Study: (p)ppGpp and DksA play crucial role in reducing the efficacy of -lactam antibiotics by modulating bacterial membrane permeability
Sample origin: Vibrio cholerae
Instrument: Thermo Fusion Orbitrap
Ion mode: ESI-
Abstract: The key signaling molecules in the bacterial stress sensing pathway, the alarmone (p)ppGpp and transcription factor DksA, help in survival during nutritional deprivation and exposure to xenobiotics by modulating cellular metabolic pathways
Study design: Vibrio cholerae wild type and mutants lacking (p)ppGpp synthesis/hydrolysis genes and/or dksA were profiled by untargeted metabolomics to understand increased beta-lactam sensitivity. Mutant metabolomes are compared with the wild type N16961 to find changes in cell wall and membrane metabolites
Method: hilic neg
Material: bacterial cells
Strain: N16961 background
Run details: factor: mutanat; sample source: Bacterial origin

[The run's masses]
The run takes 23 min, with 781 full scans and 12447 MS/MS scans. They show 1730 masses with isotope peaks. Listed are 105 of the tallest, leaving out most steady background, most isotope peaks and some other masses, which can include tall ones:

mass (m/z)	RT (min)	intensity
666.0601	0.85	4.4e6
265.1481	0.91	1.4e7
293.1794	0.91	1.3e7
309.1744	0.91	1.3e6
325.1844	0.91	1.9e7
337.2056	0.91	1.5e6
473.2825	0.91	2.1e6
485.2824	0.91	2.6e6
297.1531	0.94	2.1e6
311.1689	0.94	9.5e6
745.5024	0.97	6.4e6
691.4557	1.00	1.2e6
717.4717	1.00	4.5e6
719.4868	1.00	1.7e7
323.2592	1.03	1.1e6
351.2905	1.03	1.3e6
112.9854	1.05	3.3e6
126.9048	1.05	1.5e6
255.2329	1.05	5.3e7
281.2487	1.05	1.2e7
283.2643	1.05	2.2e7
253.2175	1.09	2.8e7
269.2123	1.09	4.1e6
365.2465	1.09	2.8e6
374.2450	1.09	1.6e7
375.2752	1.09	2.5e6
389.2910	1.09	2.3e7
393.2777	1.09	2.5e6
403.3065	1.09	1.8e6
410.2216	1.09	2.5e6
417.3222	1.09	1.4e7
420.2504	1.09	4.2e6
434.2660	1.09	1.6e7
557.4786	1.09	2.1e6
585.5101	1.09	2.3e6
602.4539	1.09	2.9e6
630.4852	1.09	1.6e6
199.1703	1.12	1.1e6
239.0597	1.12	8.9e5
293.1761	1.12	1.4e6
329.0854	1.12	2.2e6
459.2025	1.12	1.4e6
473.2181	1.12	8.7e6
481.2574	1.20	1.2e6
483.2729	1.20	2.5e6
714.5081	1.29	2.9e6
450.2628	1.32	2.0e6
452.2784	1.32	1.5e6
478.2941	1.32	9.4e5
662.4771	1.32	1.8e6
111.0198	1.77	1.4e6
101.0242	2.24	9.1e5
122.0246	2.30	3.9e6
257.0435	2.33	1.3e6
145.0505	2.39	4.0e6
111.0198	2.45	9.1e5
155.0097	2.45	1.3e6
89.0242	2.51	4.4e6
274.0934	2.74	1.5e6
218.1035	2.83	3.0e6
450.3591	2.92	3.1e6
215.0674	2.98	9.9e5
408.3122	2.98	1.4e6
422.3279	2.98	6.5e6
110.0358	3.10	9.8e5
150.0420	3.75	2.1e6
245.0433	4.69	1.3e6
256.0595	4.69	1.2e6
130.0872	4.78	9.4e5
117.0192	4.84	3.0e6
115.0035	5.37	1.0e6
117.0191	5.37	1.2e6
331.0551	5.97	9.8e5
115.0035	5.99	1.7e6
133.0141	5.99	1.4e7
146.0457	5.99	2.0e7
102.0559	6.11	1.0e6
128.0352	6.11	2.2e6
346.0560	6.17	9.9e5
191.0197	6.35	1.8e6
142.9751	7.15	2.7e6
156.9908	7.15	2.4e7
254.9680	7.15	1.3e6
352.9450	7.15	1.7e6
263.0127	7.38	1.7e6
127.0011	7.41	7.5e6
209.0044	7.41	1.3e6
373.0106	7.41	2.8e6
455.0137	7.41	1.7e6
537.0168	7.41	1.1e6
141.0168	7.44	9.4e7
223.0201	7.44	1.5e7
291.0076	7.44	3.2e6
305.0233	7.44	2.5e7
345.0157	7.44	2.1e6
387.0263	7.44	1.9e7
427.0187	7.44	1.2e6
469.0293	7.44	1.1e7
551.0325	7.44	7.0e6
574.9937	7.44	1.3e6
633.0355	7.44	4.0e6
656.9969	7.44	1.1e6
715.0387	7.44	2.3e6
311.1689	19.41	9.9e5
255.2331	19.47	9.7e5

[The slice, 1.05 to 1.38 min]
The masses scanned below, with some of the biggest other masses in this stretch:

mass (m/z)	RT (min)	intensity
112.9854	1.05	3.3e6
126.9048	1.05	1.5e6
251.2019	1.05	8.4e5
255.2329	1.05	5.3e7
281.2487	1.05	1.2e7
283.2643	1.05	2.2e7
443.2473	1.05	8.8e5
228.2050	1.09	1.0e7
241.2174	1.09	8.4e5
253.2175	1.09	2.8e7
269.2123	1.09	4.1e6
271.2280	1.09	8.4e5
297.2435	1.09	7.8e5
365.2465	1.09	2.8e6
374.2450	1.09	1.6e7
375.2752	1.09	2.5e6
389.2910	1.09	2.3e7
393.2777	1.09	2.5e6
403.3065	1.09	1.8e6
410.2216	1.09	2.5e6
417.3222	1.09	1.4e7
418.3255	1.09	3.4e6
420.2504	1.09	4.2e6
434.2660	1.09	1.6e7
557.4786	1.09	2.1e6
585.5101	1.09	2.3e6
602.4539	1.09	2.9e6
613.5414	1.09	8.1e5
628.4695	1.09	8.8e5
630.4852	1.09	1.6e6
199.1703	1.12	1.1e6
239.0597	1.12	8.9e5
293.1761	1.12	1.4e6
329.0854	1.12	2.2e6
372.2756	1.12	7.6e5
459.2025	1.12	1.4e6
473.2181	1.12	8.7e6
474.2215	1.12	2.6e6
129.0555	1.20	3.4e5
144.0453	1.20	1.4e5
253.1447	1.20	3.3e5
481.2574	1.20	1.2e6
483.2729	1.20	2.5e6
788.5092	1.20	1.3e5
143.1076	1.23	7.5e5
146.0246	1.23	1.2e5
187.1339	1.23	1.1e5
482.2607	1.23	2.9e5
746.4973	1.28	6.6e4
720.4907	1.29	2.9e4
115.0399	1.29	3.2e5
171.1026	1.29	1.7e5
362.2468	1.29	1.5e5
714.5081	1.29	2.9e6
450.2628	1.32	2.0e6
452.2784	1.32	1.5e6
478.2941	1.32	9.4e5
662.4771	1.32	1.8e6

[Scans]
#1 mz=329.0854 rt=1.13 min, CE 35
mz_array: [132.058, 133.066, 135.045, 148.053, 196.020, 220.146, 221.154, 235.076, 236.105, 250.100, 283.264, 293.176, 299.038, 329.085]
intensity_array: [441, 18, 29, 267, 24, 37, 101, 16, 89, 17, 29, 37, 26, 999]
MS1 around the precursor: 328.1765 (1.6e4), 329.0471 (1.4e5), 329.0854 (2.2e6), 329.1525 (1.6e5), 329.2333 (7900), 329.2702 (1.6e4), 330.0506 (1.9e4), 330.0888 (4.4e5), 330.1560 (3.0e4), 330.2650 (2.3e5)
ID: Likely 4,4'-Sulfonylbis[2-(prop-2-en-1-yl)phenol], C=CCc1cc(S(=O)(=O)c2ccc(O)c(CC=C)c2)ccc1O (C18H18O4S, [M-H]-). Estimated probability 0.76.
Annotated peaks: m/z 132.058 C9H8O-•; m/z 133.066 C9H9O- (*c1ccc(O)c(CC=C)c1); m/z 135.045 C8H7O2-; m/z 148.053 C9H8O2-•; m/z 299.038 C16H11O4S- (C2H6 lost); m/z 329.085 C18H17O4S- precursor
Ranked candidates for C18H18O4S [M-H]-: 4,4'-Sulfonylbis[2-(prop-2-en-1-yl)phenol], C=CCc1cc(S(=O)(=O)c2ccc(O)c(CC=C)c2)ccc1O 0.76; CC=Cc1cc(O)ccc1S(=O)(=O)c1ccc(O)cc1C=CC 0.05; CC=Cc1cccc(S(=O)(=O)c2cccc(C=CC)c2O)c1O 0.03; something else 0.16

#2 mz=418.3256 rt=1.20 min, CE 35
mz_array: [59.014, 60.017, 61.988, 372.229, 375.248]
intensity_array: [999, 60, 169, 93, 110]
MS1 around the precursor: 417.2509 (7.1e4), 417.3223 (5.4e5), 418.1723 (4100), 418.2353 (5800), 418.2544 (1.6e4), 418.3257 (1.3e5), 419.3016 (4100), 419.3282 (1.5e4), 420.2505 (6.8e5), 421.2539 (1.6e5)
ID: Composition C23H45O6-; not identified further. What was isolated is the M+1 isotope of that ion. Estimated probability 0.96.

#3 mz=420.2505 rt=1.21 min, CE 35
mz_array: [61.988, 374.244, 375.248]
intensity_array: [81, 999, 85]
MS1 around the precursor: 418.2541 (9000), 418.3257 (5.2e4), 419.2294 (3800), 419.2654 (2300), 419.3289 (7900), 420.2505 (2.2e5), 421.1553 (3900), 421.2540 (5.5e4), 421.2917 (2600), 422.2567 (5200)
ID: Ion formula probably C22H34N3O5-. Estimated probability 0.66.
Annotated peaks: m/z 374.244 C21H32N3O3- (CH2O2 lost)

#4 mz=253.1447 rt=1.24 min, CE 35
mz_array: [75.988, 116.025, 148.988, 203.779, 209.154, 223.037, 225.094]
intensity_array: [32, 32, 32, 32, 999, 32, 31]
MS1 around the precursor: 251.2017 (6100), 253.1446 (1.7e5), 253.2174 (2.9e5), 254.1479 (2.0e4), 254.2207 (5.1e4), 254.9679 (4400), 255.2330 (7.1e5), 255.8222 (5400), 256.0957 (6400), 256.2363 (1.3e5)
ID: Likely formula C14H22O4 ([M-H]-, ion C14H21O4-). A better scan would help confirm this. Estimated probability 0.81. The spectrum may be mixed.
Annotated peaks: m/z 209.154 C13H21O2- (CO2 lost)
Ranked candidates for C14H22O4 [M-H]-: C=C1C(=O)OC(CCCCCCCC)C1C(=O)O 0.29; 4-methyl-2-octyl-5-oxo-2H-furan-3-carboxylic acid, CCCCCCCCC1OC(=O)C(C)=C1C(=O)O 0.06; something else 0.65

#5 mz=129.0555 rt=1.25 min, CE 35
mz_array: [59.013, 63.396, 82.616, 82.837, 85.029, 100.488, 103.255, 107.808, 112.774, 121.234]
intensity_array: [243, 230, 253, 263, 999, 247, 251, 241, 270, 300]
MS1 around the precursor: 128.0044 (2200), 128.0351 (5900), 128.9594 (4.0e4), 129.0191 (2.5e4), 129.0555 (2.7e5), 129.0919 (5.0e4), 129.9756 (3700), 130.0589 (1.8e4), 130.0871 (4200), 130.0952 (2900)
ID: Composition C6H9O3-; not identified further. Much of the strong signal is not assigned to this ion.

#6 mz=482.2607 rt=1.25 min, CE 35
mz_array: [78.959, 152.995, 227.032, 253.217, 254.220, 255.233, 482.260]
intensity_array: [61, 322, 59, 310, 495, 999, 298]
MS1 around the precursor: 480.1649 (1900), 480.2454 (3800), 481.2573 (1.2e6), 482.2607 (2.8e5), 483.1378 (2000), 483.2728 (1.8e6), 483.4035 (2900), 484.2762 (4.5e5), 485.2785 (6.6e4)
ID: Likely the lipid LPG 16:1 (C22H43O9P, [M-H]-). What was isolated is the M+1 isotope of that ion. Estimated probability 0.81.

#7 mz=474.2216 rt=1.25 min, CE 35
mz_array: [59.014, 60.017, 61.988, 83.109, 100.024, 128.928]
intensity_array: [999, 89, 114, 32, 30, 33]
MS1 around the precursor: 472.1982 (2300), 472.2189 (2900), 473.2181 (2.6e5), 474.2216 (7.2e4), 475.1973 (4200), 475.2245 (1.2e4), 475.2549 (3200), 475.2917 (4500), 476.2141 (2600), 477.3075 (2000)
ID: Ion formula probably C26H33O8-. What was isolated is the M+1 isotope of that ion. Estimated probability 0.88.

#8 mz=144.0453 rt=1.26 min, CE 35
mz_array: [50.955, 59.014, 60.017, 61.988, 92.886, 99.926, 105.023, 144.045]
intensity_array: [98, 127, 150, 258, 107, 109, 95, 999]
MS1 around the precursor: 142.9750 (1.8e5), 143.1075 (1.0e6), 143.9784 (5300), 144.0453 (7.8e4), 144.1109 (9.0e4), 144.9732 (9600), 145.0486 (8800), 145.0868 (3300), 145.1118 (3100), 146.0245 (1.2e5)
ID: Ion formula probably C9H6NO-. A better scan would help confirm this. The spectrum may be mixed.

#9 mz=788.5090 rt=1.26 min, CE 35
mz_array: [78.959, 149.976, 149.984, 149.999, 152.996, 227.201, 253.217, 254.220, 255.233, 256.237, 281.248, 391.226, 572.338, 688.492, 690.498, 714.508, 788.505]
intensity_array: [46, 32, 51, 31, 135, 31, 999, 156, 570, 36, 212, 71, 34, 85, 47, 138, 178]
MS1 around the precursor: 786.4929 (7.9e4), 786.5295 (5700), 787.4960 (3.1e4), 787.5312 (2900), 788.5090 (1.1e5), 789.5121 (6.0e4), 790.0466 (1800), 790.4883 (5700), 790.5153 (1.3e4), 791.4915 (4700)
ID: Likely formula C41H76NO11P ([M-H]-, ion C41H75NO11P-). Estimated probability 0.85.
Annotated peaks: m/z 78.959 O3P-; m/z 152.996 C3H6O5P-; m/z 253.217 C16H29O2-; m/z 255.233 C16H31O2-; m/z 281.248 C18H33O2-; m/z 391.226 C26H31O3-; m/z 714.508 C39H73NO8P- (C2H2O3 lost); m/z 788.505 C41H75NO11P- precursor

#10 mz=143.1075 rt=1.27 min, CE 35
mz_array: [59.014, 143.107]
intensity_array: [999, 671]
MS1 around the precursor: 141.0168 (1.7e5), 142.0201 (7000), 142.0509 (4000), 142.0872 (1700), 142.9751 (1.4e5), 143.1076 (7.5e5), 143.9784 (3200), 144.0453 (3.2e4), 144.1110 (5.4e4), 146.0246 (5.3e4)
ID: Ion formula probably C8H15O2-. Estimated probability 0.89.
Annotated peaks: m/z 59.014 C2H3O2- (C6H12 lost); m/z 143.107 C8H15O2- precursor

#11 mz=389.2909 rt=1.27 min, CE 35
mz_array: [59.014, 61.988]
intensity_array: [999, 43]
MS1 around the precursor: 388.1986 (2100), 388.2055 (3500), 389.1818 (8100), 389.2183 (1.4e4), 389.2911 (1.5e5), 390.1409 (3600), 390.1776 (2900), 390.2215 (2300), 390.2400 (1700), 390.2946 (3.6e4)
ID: Composition C21H41O6-; not identified further. Estimated probability 0.95.
Annotated peaks: m/z 59.014 C2H3O2-

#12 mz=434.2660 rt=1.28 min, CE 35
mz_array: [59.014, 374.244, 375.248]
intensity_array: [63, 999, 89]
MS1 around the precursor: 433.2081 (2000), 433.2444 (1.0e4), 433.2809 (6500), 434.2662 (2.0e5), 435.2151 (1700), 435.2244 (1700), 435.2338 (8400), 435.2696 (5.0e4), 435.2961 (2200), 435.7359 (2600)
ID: Likely formula C21H33N3O3 ([M+CH3COO]-, ion C23H36N3O5-). Estimated probability 0.78. Likely class: Benzene and substituted derivatives.
Annotated peaks: m/z 59.014 C2H3O2-; m/z 374.244 C21H32N3O3- (C2H4O2 lost)
Ranked candidates for C21H33N3O3 [M+CH3COO]-: CC(C)(C)C(=O)Nc1cc(NC(=O)C(C)(C)C)cc(NC(=O)C(C)(C)C)c1 0.31; N-[3,5-bis(3-methylbutanoylamino)phenyl]-3-methylbutanamide, CC(C)CC(=O)Nc1cc(NC(=O)CC(C)C)cc(NC(=O)CC(C)C)c1 0.04; something else 0.65

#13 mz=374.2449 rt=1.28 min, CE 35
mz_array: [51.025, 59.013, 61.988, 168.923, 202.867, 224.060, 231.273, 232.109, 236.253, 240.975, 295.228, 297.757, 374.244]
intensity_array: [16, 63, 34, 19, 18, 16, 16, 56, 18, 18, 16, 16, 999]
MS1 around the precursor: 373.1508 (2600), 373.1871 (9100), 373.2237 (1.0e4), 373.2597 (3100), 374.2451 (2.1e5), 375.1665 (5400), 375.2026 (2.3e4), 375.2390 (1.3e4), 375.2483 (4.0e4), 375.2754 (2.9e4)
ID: Appears at about the same time as scan 12, and the two masses fit one molecule, C21H33N3O3, as [M+CH3COO]- there and [M-H]- here. The ion is then C21H32N3O3-.
Annotated peaks: m/z 51.025 C4H3-; m/z 59.013 C2H3O2-; m/z 232.109 C12H14N3O2-; m/z 374.244 C21H32N3O3- precursor

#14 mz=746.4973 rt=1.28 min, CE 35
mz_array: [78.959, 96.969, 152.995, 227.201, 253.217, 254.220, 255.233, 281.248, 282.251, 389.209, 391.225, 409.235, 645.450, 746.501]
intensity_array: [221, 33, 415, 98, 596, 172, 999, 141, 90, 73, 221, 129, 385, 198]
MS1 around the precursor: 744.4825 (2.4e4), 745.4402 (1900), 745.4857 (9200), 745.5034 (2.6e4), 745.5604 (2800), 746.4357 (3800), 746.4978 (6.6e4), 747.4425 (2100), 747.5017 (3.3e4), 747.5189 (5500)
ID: Composition C39H73NO10P-; not identified further. Estimated probability 0.99. Likely class: Glycerophospholipids.
Annotated peaks: m/z 78.959 O3P-; m/z 152.995 C3H6O5P-; m/z 227.201 C14H27O2-; m/z 253.217 C16H29O2-; m/z 255.233 C16H31O2-; m/z 281.248 C18H33O2-; m/z 389.209 C19H34O6P-; m/z 391.225 C19H36O6P-; m/z 409.235 C19H38O7P-; m/z 645.450 C35H66O8P-; m/z 746.501 C39H73NO10P- precursor

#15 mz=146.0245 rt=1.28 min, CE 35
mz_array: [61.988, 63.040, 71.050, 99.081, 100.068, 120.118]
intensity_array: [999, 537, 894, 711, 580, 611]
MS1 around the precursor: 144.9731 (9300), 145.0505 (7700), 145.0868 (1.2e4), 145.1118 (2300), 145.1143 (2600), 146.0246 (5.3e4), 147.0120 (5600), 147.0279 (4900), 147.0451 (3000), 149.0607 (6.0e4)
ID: Ion formula probably C8H4NO2-. A better scan would help confirm this. Much of the strong signal is not assigned to this ion.

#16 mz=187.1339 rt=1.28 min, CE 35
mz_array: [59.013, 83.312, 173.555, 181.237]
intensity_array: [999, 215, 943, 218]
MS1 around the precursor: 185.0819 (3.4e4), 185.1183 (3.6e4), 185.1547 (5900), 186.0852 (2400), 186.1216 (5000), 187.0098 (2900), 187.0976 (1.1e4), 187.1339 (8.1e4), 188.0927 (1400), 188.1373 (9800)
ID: Composition C10H19O3-; not identified further. A better scan would help confirm this. Much of the strong signal is not assigned to this ion.

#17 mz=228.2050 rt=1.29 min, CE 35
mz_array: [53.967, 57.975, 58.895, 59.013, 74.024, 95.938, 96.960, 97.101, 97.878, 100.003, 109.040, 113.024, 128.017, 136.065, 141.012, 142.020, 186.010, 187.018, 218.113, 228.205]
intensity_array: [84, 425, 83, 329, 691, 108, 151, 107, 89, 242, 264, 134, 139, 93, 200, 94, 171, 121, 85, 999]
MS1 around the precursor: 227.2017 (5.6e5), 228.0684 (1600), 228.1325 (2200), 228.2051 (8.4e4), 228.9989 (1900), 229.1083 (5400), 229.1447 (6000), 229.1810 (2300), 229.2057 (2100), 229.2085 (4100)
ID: Composition C14H27O2-; not identified further. What was isolated is the M+1 isotope of that ion.

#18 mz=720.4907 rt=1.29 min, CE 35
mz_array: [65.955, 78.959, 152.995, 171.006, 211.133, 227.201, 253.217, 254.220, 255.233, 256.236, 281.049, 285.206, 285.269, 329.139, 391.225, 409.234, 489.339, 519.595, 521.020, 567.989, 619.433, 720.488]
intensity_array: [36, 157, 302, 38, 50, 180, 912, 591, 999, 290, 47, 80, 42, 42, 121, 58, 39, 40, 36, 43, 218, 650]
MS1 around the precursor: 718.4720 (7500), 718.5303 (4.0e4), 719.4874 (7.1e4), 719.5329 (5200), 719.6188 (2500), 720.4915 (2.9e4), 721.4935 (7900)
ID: Composition C38H72O10P-; not identified further. Estimated probability 0.98. Likely class: Glycerophospholipids. What was isolated is the M+1 isotope of that ion.

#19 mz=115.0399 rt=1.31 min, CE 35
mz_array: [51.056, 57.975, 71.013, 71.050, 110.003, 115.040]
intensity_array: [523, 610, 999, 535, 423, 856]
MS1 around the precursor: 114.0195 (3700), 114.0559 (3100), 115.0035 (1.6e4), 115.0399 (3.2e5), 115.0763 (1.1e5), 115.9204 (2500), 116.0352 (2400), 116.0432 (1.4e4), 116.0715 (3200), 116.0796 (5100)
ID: Ion formula probably C5H7O3-.

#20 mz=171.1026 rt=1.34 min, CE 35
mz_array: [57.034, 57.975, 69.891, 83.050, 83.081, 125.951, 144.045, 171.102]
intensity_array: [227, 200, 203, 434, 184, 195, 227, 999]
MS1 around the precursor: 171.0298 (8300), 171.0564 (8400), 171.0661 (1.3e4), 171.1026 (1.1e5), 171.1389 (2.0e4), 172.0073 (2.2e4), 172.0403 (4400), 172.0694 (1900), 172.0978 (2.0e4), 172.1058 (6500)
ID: Ion formula probably C9H15O3-.

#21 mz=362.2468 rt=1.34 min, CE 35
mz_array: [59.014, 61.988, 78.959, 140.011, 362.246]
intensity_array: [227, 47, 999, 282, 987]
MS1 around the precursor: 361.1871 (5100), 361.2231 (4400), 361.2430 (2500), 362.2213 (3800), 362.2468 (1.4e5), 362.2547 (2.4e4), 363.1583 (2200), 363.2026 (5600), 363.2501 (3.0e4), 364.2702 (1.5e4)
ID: Composition C18H37NO4P-; not identified further. A better scan would help confirm this. Estimated probability 0.93.
Annotated peaks: m/z 78.959 O3P-; m/z 140.011 C2H7NO4P-; m/z 362.246 C18H37NO4P- precursor

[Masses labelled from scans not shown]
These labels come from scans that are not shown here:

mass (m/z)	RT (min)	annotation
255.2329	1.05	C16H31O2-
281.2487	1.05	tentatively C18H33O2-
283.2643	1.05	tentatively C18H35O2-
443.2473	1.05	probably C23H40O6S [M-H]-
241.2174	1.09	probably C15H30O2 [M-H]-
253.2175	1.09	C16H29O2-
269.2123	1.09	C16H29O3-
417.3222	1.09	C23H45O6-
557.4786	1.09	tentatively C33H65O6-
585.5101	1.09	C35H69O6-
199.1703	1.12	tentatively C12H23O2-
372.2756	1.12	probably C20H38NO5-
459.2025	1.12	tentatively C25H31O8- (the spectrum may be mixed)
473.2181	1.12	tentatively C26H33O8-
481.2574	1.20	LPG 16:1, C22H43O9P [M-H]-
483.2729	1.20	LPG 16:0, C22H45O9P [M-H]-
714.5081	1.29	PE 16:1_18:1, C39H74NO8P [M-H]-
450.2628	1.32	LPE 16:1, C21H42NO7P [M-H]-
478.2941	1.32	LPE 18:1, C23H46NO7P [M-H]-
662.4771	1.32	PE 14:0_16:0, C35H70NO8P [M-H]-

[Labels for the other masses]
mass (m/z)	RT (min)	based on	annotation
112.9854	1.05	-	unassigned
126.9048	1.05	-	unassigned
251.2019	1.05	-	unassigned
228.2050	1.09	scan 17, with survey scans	probably an isotope peak of 227.2017
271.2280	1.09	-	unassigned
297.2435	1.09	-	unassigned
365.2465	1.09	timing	probably [M+Cl]- of the molecule that gives 389.2910 (C19H38O4)
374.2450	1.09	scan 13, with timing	probably [M-H]- of the molecule that gives 434.2660 (C21H33N3O3)
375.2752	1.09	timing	probably [M+HCOO]- of the molecule that gives 389.2910 (C19H38O4)
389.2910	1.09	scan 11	C21H41O6-, which with 375.2752 and 365.2465 fits [M+CH3COO]- of C19H38O4
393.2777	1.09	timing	probably [M+Cl]- of the molecule that gives 417.3222 (C21H42O4)
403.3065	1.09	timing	probably [M+HCOO]- of the molecule that gives 417.3222 (C21H42O4)
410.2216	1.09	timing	probably [M+Cl]- of the molecule that gives 434.2660 (C21H33N3O3)
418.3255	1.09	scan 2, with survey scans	probably an isotope peak of 417.3222
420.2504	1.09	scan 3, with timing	probably [M+HCOO]- of the molecule that gives 434.2660 (C21H33N3O3)
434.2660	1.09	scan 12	probably C21H33N3O3 [M+CH3COO]-
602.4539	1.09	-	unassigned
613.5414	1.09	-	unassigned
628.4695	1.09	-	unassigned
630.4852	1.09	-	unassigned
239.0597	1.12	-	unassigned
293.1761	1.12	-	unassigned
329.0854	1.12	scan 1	likely 4,4'-Sulfonylbis[2-(prop-2-en-1-yl)phenol], C18H18O4S [M-H]-, usually a lab contaminant
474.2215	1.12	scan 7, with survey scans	probably an isotope peak of 473.2181
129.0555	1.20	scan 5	probably C6H9O3- (the spectrum may be mixed)
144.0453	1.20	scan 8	tentatively C9H6NO- (the spectrum may be mixed)
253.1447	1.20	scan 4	probably C14H22O4 [M-H]- (the spectrum may be mixed)
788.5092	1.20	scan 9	probably C41H76NO11P [M-H]-
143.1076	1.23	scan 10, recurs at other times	tentatively C8H15O2- (perhaps background, or a peak's tail)
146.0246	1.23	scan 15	tentatively C8H4NO2- (the spectrum may be mixed)
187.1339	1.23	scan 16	probably C10H19O3- (the spectrum may be mixed)
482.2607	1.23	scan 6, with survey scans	probably an isotope peak of 481.2574
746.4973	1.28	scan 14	C39H73NO10P-
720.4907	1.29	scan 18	perhaps an isotope peak of C38H72O10P-
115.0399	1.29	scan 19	tentatively C5H7O3-
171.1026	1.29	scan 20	tentatively C9H15O3-
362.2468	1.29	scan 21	probably C18H37NO4P-
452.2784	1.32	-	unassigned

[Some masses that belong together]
- At 1.09 min, 4 masses probably come from one molecule, C21H33N3O3: 434.2660 [M+CH3COO]-, 374.2450 [M-H]-, 420.2504 [M+HCOO]- and 410.2216 [M+Cl]-.
- At 1.09 min, 3 masses probably come from one molecule, C19H38O4: 389.2910 [M+CH3COO]-, 375.2752 [M+HCOO]- and 365.2465 [M+Cl]-.
- At 1.09 min, 3 masses probably come from one molecule, C21H42O4: 417.3222 [M+CH3COO]-, 403.3065 [M+HCOO]- and 393.2777 [M+Cl]-.